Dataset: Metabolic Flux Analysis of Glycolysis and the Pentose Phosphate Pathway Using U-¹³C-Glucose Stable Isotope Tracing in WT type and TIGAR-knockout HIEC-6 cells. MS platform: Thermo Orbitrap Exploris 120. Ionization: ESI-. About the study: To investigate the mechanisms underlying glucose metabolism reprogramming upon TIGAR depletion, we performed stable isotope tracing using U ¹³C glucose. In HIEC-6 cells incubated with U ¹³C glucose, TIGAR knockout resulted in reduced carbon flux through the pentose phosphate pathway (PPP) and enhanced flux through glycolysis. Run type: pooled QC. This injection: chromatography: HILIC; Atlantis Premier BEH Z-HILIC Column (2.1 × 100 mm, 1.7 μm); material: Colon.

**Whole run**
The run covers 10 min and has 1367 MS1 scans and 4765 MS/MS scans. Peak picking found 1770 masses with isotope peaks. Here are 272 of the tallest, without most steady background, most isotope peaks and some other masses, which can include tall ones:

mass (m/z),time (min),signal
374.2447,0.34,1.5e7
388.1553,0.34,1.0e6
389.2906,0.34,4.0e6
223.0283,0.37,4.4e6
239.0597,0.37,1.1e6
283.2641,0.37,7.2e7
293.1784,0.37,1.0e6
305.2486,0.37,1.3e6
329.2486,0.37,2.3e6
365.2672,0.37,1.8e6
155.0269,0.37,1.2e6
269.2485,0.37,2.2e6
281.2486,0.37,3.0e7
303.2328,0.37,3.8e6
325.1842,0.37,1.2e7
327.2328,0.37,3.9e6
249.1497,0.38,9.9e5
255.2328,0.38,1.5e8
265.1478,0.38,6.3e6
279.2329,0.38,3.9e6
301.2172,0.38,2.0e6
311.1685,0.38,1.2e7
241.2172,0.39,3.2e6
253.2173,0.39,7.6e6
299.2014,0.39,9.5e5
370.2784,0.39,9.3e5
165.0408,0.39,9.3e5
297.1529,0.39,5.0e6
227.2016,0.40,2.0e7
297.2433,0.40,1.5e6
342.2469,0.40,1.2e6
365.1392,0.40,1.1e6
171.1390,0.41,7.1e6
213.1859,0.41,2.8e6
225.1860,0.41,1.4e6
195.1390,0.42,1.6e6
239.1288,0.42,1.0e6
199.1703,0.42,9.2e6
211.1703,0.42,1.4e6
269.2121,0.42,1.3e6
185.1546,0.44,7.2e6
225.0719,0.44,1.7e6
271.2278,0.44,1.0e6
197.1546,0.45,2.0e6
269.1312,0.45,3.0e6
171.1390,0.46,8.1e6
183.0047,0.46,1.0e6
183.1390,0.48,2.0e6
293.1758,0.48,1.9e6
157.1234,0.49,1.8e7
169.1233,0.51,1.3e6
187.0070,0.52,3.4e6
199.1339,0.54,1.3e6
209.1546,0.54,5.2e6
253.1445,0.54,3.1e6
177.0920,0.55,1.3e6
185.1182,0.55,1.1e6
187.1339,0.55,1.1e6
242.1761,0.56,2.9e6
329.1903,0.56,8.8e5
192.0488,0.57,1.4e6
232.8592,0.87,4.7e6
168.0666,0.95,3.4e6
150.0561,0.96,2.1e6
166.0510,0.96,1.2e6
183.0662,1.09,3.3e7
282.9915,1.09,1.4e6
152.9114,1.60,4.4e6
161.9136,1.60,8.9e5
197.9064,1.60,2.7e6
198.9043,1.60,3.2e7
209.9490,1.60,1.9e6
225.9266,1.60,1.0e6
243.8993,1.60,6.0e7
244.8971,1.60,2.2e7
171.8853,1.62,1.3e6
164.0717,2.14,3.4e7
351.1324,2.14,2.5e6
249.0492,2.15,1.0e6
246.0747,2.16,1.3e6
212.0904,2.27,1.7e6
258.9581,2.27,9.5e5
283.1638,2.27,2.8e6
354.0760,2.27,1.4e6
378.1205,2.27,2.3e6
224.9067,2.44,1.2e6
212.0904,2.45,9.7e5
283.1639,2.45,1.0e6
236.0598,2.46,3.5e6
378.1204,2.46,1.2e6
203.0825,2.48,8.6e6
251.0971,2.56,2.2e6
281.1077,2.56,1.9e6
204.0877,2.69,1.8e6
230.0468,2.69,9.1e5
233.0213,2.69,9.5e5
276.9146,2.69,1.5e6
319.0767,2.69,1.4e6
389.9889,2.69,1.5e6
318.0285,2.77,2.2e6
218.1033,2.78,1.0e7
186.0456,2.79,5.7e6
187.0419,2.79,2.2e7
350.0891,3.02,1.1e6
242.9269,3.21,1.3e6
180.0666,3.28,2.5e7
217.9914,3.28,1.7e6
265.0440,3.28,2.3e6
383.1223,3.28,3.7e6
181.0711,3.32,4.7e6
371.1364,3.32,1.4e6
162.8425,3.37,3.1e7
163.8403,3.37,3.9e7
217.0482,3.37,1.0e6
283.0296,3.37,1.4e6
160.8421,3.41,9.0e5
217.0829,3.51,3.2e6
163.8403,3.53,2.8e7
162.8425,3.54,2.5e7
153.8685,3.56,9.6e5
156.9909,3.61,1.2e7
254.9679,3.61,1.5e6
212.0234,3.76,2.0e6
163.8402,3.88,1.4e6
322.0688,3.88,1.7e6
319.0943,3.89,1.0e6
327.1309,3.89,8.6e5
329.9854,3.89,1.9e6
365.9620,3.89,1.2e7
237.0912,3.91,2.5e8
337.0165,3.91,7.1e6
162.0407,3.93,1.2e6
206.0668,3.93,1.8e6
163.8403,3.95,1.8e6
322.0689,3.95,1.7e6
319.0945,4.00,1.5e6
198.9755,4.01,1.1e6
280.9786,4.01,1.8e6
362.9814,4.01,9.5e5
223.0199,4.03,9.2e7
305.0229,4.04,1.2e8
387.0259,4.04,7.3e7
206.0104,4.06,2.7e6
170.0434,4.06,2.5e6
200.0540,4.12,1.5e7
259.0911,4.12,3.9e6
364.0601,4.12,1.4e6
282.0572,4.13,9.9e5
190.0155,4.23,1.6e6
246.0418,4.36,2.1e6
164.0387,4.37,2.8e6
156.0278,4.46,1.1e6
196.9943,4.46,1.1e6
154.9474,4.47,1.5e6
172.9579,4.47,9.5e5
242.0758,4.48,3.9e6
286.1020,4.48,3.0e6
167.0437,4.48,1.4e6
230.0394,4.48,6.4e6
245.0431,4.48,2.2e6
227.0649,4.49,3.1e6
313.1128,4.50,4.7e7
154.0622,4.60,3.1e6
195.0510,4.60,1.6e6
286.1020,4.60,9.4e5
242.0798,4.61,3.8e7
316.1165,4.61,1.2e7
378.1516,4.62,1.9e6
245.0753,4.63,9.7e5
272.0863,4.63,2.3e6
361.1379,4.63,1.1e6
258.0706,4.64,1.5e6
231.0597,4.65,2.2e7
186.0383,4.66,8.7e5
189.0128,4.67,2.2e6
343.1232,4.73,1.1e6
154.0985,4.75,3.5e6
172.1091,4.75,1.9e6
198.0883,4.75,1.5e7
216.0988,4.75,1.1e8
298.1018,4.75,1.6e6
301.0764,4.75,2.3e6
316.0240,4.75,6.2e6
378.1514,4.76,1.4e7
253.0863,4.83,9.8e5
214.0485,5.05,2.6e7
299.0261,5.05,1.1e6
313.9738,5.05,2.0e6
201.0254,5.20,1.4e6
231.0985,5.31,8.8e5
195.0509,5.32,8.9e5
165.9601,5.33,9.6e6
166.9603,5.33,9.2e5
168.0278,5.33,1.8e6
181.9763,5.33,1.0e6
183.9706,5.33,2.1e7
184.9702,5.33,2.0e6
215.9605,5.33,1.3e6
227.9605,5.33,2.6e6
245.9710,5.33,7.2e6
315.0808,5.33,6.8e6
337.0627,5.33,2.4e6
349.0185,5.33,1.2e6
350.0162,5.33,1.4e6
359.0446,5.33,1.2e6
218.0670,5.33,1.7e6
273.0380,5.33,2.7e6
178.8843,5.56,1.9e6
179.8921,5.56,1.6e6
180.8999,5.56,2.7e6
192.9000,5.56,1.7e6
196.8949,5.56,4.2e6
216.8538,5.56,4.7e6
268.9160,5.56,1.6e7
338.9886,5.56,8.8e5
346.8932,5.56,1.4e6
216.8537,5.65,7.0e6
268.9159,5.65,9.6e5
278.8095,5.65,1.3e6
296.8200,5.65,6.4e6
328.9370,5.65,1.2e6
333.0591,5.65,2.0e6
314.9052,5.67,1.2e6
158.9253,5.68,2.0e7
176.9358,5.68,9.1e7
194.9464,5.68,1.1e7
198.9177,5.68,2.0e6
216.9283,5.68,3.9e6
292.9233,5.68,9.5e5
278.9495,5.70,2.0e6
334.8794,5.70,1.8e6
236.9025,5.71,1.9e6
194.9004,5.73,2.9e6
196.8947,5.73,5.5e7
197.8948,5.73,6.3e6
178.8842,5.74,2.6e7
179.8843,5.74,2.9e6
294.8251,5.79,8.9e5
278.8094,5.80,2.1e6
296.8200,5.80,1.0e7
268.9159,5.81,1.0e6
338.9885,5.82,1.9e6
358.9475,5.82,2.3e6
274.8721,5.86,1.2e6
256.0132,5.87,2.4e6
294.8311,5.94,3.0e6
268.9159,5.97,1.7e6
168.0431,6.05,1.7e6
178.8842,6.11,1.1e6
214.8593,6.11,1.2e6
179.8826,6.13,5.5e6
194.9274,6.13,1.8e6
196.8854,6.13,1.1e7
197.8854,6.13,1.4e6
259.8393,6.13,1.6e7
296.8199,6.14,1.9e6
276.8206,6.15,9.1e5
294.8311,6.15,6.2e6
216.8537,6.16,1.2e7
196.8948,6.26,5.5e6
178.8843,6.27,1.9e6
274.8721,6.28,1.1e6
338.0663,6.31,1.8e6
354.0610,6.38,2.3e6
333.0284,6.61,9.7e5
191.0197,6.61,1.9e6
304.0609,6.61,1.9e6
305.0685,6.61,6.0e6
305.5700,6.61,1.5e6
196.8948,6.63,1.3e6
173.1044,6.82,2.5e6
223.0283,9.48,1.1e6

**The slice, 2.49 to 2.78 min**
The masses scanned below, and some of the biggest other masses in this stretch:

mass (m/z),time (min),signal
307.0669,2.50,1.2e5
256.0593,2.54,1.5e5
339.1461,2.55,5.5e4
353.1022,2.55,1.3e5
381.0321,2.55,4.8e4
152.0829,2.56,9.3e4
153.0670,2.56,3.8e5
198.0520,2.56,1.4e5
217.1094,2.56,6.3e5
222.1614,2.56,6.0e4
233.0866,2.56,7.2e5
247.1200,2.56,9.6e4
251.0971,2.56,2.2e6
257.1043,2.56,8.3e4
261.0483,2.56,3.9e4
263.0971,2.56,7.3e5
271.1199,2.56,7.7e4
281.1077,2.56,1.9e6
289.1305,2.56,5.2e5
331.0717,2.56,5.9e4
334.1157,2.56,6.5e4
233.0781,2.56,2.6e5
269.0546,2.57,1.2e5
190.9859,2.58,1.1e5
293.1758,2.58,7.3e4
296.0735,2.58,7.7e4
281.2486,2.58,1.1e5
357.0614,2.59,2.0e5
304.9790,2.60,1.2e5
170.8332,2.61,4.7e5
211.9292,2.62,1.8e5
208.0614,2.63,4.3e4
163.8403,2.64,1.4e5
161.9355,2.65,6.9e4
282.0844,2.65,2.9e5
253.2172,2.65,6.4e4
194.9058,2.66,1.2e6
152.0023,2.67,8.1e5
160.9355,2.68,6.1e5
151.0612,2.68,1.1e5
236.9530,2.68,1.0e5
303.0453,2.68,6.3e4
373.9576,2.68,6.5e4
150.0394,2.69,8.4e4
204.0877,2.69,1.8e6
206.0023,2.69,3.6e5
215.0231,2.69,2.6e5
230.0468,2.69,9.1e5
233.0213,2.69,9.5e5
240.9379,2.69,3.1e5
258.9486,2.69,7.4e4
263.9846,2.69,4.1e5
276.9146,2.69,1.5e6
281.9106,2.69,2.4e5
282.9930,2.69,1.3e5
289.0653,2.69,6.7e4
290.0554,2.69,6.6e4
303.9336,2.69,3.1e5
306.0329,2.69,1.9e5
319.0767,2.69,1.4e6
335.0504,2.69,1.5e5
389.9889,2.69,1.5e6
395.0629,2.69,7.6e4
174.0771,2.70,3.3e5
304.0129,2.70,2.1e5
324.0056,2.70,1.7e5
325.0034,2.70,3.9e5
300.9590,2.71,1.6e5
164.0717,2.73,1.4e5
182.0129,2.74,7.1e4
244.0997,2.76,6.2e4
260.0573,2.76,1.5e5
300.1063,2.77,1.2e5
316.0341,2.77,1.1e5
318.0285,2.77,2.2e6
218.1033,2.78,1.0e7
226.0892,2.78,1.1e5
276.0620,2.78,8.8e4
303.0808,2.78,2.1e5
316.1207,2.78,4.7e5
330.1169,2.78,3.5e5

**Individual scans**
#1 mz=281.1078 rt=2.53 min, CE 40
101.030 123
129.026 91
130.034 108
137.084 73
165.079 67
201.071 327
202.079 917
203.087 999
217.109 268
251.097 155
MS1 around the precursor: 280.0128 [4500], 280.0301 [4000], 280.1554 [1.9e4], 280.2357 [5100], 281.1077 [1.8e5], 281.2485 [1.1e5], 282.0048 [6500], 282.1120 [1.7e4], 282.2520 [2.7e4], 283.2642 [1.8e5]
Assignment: Neutral losses: CH2O to 251.097. Formula candidates: C20H13N2-, score 0.09.

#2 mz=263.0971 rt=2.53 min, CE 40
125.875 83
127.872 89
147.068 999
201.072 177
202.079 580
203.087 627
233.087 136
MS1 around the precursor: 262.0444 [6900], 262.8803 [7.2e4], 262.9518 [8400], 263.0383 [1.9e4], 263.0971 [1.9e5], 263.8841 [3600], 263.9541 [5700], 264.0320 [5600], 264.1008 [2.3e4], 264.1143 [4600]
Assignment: Neutral losses: CH2O to 233.087.

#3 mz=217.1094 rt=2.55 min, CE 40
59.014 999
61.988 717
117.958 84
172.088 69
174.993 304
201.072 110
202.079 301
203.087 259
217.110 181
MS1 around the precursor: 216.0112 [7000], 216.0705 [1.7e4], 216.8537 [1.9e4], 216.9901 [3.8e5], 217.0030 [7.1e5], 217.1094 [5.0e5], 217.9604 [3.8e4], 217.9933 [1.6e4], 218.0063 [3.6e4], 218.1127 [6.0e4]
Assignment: No confident match or formula. The spectrum may be mixed.

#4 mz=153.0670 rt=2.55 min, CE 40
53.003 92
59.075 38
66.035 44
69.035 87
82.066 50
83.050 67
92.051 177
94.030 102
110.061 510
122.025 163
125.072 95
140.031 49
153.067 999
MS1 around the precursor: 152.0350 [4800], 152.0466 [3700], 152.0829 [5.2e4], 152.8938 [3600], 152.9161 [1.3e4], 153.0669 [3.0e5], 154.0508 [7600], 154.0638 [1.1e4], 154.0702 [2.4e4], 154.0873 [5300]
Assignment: Ion formula C7H9N2O2-; adduct and structure open. (p = 1.00).
Annotated peaks:
53.003 C3HO-
66.035 C4H4N- loss of C3H5NO2
69.035 C4H5O- loss of C3H4N2O
82.066 C5H8N- loss of C2HNO2
83.050 C5H7O- loss of C2H2N2O
92.051 C6H6N- loss of CH3NO2
94.030 C5H4NO- loss of C2H5NO
110.061 C6H8NO- loss of HNCO
122.025 C6H4NO2- loss of CH5N
125.072 C6H9N2O- loss of CO
153.067 C7H9N2O2- (precursor)

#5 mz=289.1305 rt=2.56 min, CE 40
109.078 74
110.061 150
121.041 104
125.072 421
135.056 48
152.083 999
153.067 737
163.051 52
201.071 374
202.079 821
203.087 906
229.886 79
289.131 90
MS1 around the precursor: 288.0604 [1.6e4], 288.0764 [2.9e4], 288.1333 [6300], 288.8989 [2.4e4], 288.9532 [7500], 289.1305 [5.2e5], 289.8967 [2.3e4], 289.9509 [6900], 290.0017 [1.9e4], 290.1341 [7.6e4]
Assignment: Unassigned.

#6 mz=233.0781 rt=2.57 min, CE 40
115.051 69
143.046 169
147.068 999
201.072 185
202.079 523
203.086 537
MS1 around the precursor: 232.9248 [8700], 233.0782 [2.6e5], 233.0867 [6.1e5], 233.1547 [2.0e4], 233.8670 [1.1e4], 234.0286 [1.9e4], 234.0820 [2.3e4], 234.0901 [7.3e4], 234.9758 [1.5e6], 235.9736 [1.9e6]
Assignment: Best ion formula, uncertain: C8H13N2O6-. This spectrum alone may not be enough to confirm it. Much of the strong signal is not assigned to this ion. The spectrum may be mixed.

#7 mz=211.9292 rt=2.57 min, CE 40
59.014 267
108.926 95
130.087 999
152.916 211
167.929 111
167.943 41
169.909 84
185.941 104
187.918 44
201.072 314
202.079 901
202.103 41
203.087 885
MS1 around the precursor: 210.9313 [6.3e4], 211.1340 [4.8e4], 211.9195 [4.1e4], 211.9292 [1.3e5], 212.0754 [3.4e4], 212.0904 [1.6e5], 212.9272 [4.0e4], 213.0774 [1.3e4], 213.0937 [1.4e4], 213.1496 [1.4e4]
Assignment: Not annotated. The spectrum may be mixed.

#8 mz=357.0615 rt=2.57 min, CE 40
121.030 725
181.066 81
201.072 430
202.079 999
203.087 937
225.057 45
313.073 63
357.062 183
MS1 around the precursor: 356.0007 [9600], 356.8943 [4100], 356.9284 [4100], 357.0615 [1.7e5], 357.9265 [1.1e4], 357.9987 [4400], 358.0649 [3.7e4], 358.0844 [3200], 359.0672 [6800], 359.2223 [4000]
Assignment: Best ion formula, uncertain: C18H13O8-. (p = 0.58).
Structure candidates for C18H14O8 [M-H]-, most likely first:
Dibenzoyl-tartaric acid, O=C(OC(C(=O)O)C(OC(=O)c1ccccc1)C(=O)O)c1ccccc1, p=0.18
4-[2-(4-carboxybenzoyl)oxyethoxycarbonyl]benzoic acid, O=C(O)c1ccc(C(=O)OCCOC(=O)c2ccc(C(=O)O)cc2)cc1, p=0.18
3-[2-(3-carboxybenzoyl)oxyethoxycarbonyl]benzoic acid, O=C(O)c1cccc(C(=O)OCCOC(=O)c2cccc(C(=O)O)c2)c1, p=0.03
something else, p=0.61
Annotated peaks:
121.030 C7H5O2-
181.066 C13H9O-
225.057 C14H9O3-
357.062 C18H13O8- (precursor)

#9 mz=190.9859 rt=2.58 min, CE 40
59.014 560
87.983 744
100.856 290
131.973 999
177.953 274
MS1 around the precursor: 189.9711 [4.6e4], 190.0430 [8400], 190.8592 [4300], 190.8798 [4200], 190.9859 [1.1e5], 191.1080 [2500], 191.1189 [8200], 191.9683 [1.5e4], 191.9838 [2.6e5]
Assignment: Likely inorganic or metal-containing ion. (p = 0.65)

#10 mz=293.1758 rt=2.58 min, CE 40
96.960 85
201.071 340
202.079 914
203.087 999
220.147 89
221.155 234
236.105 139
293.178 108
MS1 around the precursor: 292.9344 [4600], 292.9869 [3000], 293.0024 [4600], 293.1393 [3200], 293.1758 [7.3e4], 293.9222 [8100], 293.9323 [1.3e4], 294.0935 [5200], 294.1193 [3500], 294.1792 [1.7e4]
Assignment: Best ion formula, uncertain: C17H25O4-. Much of the strong signal is not assigned to this ion.

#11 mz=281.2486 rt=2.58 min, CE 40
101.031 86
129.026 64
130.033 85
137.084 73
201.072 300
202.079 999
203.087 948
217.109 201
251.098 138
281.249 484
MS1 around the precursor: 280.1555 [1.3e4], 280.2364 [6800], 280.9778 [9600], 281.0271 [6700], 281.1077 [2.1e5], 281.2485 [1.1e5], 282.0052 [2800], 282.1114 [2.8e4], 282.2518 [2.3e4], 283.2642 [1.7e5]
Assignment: Ion formula C18H33O2-; adduct and structure open. Much of the strong signal is not assigned to this ion. The spectrum may be mixed.

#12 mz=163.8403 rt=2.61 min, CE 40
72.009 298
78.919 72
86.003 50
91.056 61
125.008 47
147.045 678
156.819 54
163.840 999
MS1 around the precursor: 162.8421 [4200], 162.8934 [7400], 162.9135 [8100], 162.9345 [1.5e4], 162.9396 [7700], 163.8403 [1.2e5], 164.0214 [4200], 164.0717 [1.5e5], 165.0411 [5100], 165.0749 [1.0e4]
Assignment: Unassigned. The spectrum may be mixed.

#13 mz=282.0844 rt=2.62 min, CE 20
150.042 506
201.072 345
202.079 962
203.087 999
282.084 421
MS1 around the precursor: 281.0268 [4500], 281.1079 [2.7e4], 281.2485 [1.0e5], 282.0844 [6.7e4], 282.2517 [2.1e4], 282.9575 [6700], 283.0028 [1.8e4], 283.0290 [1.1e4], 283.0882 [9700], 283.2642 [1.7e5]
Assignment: Best ion formula, uncertain: C10H12N5O5-. Much of the strong signal is not assigned to this ion.

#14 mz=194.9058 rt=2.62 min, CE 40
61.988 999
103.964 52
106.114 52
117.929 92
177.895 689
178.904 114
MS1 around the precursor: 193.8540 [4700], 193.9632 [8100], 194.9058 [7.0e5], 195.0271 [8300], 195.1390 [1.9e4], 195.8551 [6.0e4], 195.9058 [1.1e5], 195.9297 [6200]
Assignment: Likely inorganic or metal-containing ion. (p = 0.80)

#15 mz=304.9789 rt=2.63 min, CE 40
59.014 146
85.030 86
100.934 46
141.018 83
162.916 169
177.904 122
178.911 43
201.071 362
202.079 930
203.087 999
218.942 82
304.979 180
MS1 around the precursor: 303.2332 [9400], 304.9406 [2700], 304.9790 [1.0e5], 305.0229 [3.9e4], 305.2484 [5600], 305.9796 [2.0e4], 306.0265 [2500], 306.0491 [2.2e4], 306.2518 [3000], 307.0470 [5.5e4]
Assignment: Unassigned.

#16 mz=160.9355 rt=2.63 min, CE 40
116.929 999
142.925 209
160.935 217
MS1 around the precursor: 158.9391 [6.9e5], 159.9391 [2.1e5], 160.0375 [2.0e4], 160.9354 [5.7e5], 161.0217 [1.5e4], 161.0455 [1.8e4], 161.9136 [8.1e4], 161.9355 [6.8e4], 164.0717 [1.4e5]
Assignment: Likely inorganic or metal-containing ion. (p = 0.80)

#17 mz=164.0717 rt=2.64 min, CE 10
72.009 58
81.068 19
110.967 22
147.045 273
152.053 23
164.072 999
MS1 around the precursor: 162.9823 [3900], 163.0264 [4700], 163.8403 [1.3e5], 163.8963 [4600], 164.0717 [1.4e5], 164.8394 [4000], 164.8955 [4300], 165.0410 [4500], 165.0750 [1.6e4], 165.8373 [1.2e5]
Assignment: C9H10NO2-; most likely C9H11NO2 as [M-H]-. No structure assigned. (p = 0.98).
Structure candidates for C9H11NO2 [M-H]-, most likely first:
Phenylalanine, NC(Cc1ccccc1)C(=O)O, p=0.37
something else, p=0.63
Annotated peaks:
72.009 C2H2NO2- loss of C7H8
147.045 C9H7O2- loss of NH3
164.072 C9H10NO2- (precursor)

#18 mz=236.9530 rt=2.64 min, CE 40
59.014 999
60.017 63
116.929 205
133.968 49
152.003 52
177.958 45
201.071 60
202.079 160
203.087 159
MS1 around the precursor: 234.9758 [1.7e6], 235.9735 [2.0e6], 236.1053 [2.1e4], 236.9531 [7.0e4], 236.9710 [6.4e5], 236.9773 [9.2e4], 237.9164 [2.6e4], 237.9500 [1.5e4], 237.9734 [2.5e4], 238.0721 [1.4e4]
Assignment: Formula candidates: C6H5O6S2-, score 0.64. The first would be C6H6O6S2 as [M-H]-. The spectrum may be mixed.

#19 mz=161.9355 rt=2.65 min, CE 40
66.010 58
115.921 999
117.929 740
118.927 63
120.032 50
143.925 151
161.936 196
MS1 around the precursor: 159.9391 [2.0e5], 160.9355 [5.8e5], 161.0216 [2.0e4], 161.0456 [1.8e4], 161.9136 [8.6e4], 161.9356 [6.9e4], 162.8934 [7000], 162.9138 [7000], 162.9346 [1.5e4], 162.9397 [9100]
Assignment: Likely inorganic or metal-containing ion. (p = 0.80) The spectrum may be mixed.

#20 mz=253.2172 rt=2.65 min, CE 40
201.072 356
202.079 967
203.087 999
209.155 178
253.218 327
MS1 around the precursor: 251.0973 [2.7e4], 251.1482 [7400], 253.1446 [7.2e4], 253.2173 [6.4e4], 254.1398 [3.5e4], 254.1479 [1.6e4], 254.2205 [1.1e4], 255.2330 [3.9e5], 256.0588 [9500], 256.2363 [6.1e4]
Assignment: C16H29O2-; most likely C16H30O2 as [M-H]-. No structure assigned. Much of the strong signal is not assigned to this ion. The spectrum may be mixed.

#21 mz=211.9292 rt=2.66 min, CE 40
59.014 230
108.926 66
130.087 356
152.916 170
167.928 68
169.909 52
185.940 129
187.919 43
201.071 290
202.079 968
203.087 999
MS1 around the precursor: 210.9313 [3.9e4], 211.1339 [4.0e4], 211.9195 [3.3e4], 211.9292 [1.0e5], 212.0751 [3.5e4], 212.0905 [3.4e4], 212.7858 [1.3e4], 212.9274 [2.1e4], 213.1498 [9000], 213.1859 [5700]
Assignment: Unassigned. The spectrum may be mixed.

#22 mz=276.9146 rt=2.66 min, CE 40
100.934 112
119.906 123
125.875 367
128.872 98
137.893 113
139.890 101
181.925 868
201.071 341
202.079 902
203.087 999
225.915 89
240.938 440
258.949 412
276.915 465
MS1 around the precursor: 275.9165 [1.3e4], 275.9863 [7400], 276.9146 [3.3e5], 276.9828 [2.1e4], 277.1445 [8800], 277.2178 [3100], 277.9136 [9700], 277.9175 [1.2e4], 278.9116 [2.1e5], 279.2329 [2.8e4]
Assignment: Likely inorganic or metal-containing ion. (p = 0.80)

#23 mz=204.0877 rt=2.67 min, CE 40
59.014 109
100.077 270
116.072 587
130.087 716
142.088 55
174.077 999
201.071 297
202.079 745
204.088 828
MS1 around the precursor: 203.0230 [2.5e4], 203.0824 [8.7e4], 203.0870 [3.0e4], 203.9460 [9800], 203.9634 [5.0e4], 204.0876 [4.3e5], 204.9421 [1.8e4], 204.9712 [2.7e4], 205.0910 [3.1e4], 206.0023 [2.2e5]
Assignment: C8H14NO5-; most likely C8H15NO5 as [M-H]-. No structure assigned. (p = 0.99). Class: Carboxylic acids and derivatives.
Structure candidates for C8H15NO5 [M-H]-, most likely first:
CC(C)C(NC(=O)C(O)CO)C(=O)O (in silico), p=0.16
something else, p=0.84
Annotated peaks:
59.014 C2H3O2-
100.077 C5H10NO-
116.072 C5H10NO2- loss of C3H4O3
130.087 C6H12NO2- loss of C2H2O3
142.088 C7H12NO2- loss of CH2O3
174.077 C7H12NO4- loss of CH2O
204.088 C8H14NO5- (precursor)

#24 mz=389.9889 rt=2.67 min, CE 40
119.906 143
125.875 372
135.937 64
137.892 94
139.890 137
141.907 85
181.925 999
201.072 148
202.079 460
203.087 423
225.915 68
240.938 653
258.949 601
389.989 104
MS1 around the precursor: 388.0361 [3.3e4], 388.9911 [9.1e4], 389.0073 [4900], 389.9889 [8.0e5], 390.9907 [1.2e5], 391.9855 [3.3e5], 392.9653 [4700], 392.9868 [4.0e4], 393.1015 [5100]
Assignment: Likely inorganic or metal-containing ion. (p = 0.80)

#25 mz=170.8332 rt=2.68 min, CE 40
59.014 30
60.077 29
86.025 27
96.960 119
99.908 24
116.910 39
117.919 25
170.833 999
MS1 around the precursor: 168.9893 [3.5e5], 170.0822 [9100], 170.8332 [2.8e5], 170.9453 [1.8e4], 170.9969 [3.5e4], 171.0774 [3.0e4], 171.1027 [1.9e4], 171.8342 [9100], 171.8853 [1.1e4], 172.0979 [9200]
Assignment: Likely inorganic or metal-containing ion. (p = 0.65)

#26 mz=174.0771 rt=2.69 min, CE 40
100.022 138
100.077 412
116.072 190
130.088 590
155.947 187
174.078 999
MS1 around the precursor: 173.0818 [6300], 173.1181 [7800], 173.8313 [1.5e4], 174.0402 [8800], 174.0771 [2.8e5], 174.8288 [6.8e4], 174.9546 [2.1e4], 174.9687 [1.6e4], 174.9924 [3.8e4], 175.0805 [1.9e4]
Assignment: Comes out with scan 23, whose fragments include this mass, so it may be a piece formed before the scan. Without that clue: Ion formula C7H12NO4-; adduct and structure open. (p = 1.00).
Annotated peaks:
100.077 C5H10NO- loss of C2H2O3
116.072 C5H10NO2- loss of C2H2O2
130.088 C6H12NO2- loss of CO2
174.078 C7H12NO4- (precursor)

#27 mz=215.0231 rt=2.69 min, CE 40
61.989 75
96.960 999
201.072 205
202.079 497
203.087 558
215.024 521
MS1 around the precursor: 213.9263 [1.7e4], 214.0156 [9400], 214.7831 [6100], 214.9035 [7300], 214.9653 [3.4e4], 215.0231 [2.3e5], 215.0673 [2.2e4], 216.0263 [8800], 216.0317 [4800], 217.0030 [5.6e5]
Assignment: Best ion formula, uncertain: C5H11O7S-.

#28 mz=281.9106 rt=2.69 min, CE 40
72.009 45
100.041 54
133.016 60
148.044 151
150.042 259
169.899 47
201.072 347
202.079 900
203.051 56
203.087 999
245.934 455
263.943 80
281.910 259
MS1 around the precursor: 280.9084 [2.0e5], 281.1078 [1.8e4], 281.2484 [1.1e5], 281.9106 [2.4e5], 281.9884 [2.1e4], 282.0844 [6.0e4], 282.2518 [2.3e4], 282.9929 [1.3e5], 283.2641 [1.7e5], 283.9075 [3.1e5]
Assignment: Neutral losses: HCl to 245.934.

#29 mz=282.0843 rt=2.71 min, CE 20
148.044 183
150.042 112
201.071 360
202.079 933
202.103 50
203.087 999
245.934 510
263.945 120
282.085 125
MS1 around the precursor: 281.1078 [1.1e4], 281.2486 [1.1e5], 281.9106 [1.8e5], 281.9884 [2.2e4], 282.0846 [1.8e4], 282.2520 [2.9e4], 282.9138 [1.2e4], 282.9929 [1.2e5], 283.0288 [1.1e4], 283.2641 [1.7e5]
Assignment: Best ion formula, uncertain: C10H12N5O5-. Much of the strong signal is not assigned to this ion. The spectrum may be mixed.

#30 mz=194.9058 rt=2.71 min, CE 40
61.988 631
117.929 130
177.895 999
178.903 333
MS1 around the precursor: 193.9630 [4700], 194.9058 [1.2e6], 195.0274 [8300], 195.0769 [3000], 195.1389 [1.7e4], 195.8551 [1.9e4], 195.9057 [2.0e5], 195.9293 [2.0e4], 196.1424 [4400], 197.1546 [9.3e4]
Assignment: Likely inorganic or metal-containing ion. (p = 0.80)

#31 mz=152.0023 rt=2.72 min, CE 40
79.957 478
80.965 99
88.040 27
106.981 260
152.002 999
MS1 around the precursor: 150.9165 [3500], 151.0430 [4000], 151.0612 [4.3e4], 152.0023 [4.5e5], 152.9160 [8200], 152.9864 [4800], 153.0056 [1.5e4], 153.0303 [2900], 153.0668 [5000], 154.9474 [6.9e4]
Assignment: C3H6NO4S-; most likely C3H7NO4S as [M-H]-. No structure assigned. (p = 1.00). Class: Organic sulfonic acids and derivatives.
Structure candidates for C3H7NO4S [M-H]-, most likely first:
2-formamidoethanesulfonic acid, O=CNCCS(=O)(=O)O (in silico), p=0.19
something else, p=0.81
Annotated peaks:
80.965 HO3S- loss of C3H5NO
88.040 C3H6NO2- loss of O2S
106.981 C2H3O3S- loss of CH3NO
152.002 C3H6NO4S- (precursor)

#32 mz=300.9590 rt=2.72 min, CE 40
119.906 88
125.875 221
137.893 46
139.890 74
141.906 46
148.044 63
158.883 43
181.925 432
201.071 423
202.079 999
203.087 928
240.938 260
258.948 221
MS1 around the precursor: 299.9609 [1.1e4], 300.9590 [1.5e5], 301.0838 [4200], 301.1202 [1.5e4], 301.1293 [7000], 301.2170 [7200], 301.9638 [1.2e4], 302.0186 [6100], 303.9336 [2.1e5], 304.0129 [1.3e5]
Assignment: Neutral losses: C2H2O to 258.948, C2H4O2 to 240.938.

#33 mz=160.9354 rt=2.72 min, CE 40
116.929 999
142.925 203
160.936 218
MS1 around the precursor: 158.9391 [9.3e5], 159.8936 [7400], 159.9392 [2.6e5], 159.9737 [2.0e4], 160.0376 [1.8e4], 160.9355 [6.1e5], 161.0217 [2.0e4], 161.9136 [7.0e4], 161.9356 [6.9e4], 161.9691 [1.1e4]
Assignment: Likely inorganic or metal-containing ion. (p = 0.80)

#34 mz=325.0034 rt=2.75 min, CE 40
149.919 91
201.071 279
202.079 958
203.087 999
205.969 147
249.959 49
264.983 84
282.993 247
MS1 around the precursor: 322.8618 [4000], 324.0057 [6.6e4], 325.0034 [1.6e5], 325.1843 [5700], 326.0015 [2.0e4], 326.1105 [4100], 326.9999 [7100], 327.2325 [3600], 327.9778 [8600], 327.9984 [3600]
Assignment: Neutral losses: C2H2O to 282.993. Formula candidates: C18H11BrF-, score 0.19.

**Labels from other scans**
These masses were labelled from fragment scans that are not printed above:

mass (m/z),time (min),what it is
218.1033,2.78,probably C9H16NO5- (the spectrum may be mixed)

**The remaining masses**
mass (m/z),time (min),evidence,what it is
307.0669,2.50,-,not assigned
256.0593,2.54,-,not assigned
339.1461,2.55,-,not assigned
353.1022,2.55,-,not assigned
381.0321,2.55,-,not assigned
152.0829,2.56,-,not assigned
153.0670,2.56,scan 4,C7H9N2O2-
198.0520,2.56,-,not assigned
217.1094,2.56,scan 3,not assigned
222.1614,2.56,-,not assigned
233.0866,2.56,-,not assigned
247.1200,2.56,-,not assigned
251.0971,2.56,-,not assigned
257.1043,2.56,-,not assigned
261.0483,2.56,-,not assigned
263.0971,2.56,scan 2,not assigned
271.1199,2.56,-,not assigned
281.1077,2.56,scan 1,not assigned
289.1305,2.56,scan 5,not assigned
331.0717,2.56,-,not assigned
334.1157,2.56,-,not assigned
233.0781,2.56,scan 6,"tentatively C8H13N2O6- (the spectrum may be mixed), which with 269.0546 and 296.0735 fits [M-H]- of C8H14N2O6"
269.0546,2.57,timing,probably [M+Cl]- of the molecule that gives 233.0781 (tentatively C8H14N2O6)
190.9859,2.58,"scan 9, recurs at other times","probably an inorganic or metal-containing ion (perhaps background, or a peak's tail)"
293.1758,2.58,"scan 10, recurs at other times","tentatively C17H25O4- (the spectrum may be mixed) (perhaps background, or a peak's tail)"
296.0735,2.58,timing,probably [M+NO3]- of the molecule that gives 233.0781 (tentatively C8H14N2O6)
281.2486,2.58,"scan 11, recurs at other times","probably C18H33O2- (the spectrum may be mixed) (perhaps background, or a peak's tail)"
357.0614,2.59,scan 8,tentatively C18H13O8-
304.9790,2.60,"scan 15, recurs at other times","not assigned (perhaps background, or a peak's tail)"
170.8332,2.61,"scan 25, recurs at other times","probably an inorganic or metal-containing ion (perhaps background, or a peak's tail)"
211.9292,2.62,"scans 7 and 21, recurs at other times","not assigned (perhaps background, or a peak's tail)"
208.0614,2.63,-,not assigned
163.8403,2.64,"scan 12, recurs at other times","not assigned (perhaps background, or a peak's tail)"
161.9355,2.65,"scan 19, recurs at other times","probably an inorganic or metal-containing ion (perhaps background, or a peak's tail)"
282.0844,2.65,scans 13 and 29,tentatively C10H12N5O5- (the spectrum may be mixed)
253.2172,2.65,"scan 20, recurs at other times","probably C16H30O2 [M-H]- (the spectrum may be mixed) (perhaps background, or a peak's tail)"
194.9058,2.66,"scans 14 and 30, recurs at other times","probably an inorganic or metal-containing ion (perhaps background, or a peak's tail)"
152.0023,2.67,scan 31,probably C3H7NO4S [M-H]-
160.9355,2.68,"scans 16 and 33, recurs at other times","probably an inorganic or metal-containing ion (perhaps background, or a peak's tail)"
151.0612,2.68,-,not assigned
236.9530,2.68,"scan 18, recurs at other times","not assigned (perhaps background, or a peak's tail)"
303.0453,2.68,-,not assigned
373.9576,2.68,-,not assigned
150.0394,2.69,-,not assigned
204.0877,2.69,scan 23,probably C8H15NO5 [M-H]-
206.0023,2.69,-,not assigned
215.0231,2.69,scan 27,tentatively C5H11O7S-
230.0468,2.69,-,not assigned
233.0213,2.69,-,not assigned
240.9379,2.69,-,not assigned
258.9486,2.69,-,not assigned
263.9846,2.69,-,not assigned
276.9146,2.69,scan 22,probably an inorganic or metal-containing ion
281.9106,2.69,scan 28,not assigned
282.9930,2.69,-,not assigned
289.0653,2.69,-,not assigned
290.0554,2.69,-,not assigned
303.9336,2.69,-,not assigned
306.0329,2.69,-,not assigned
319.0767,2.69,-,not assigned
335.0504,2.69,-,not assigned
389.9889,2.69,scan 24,probably an inorganic or metal-containing ion
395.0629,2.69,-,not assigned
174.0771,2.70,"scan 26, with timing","C7H12NO4-, probably an in-source fragment of the molecule that gives 204.0877 (C8H15NO5)"
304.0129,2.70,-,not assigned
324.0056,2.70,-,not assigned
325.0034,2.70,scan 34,not assigned
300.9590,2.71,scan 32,not assigned
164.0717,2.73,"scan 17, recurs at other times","probably C9H11NO2 [M-H]- (perhaps background, or a peak's tail)"
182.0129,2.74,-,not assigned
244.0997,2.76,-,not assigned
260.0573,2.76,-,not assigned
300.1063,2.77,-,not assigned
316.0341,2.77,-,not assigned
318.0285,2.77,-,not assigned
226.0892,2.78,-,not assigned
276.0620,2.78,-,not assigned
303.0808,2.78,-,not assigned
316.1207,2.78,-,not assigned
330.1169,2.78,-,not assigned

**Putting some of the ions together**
- At 2.56 min, 3 masses probably come from one molecule, C8H14N2O6: 233.0781 [M-H]-, 269.0546 [M+Cl]- and 296.0735 [M+NO3]-.
- At 2.69 min, 2 masses probably come from one molecule, C8H15NO5: 204.0877 [M-H]- and 174.0771 fragment.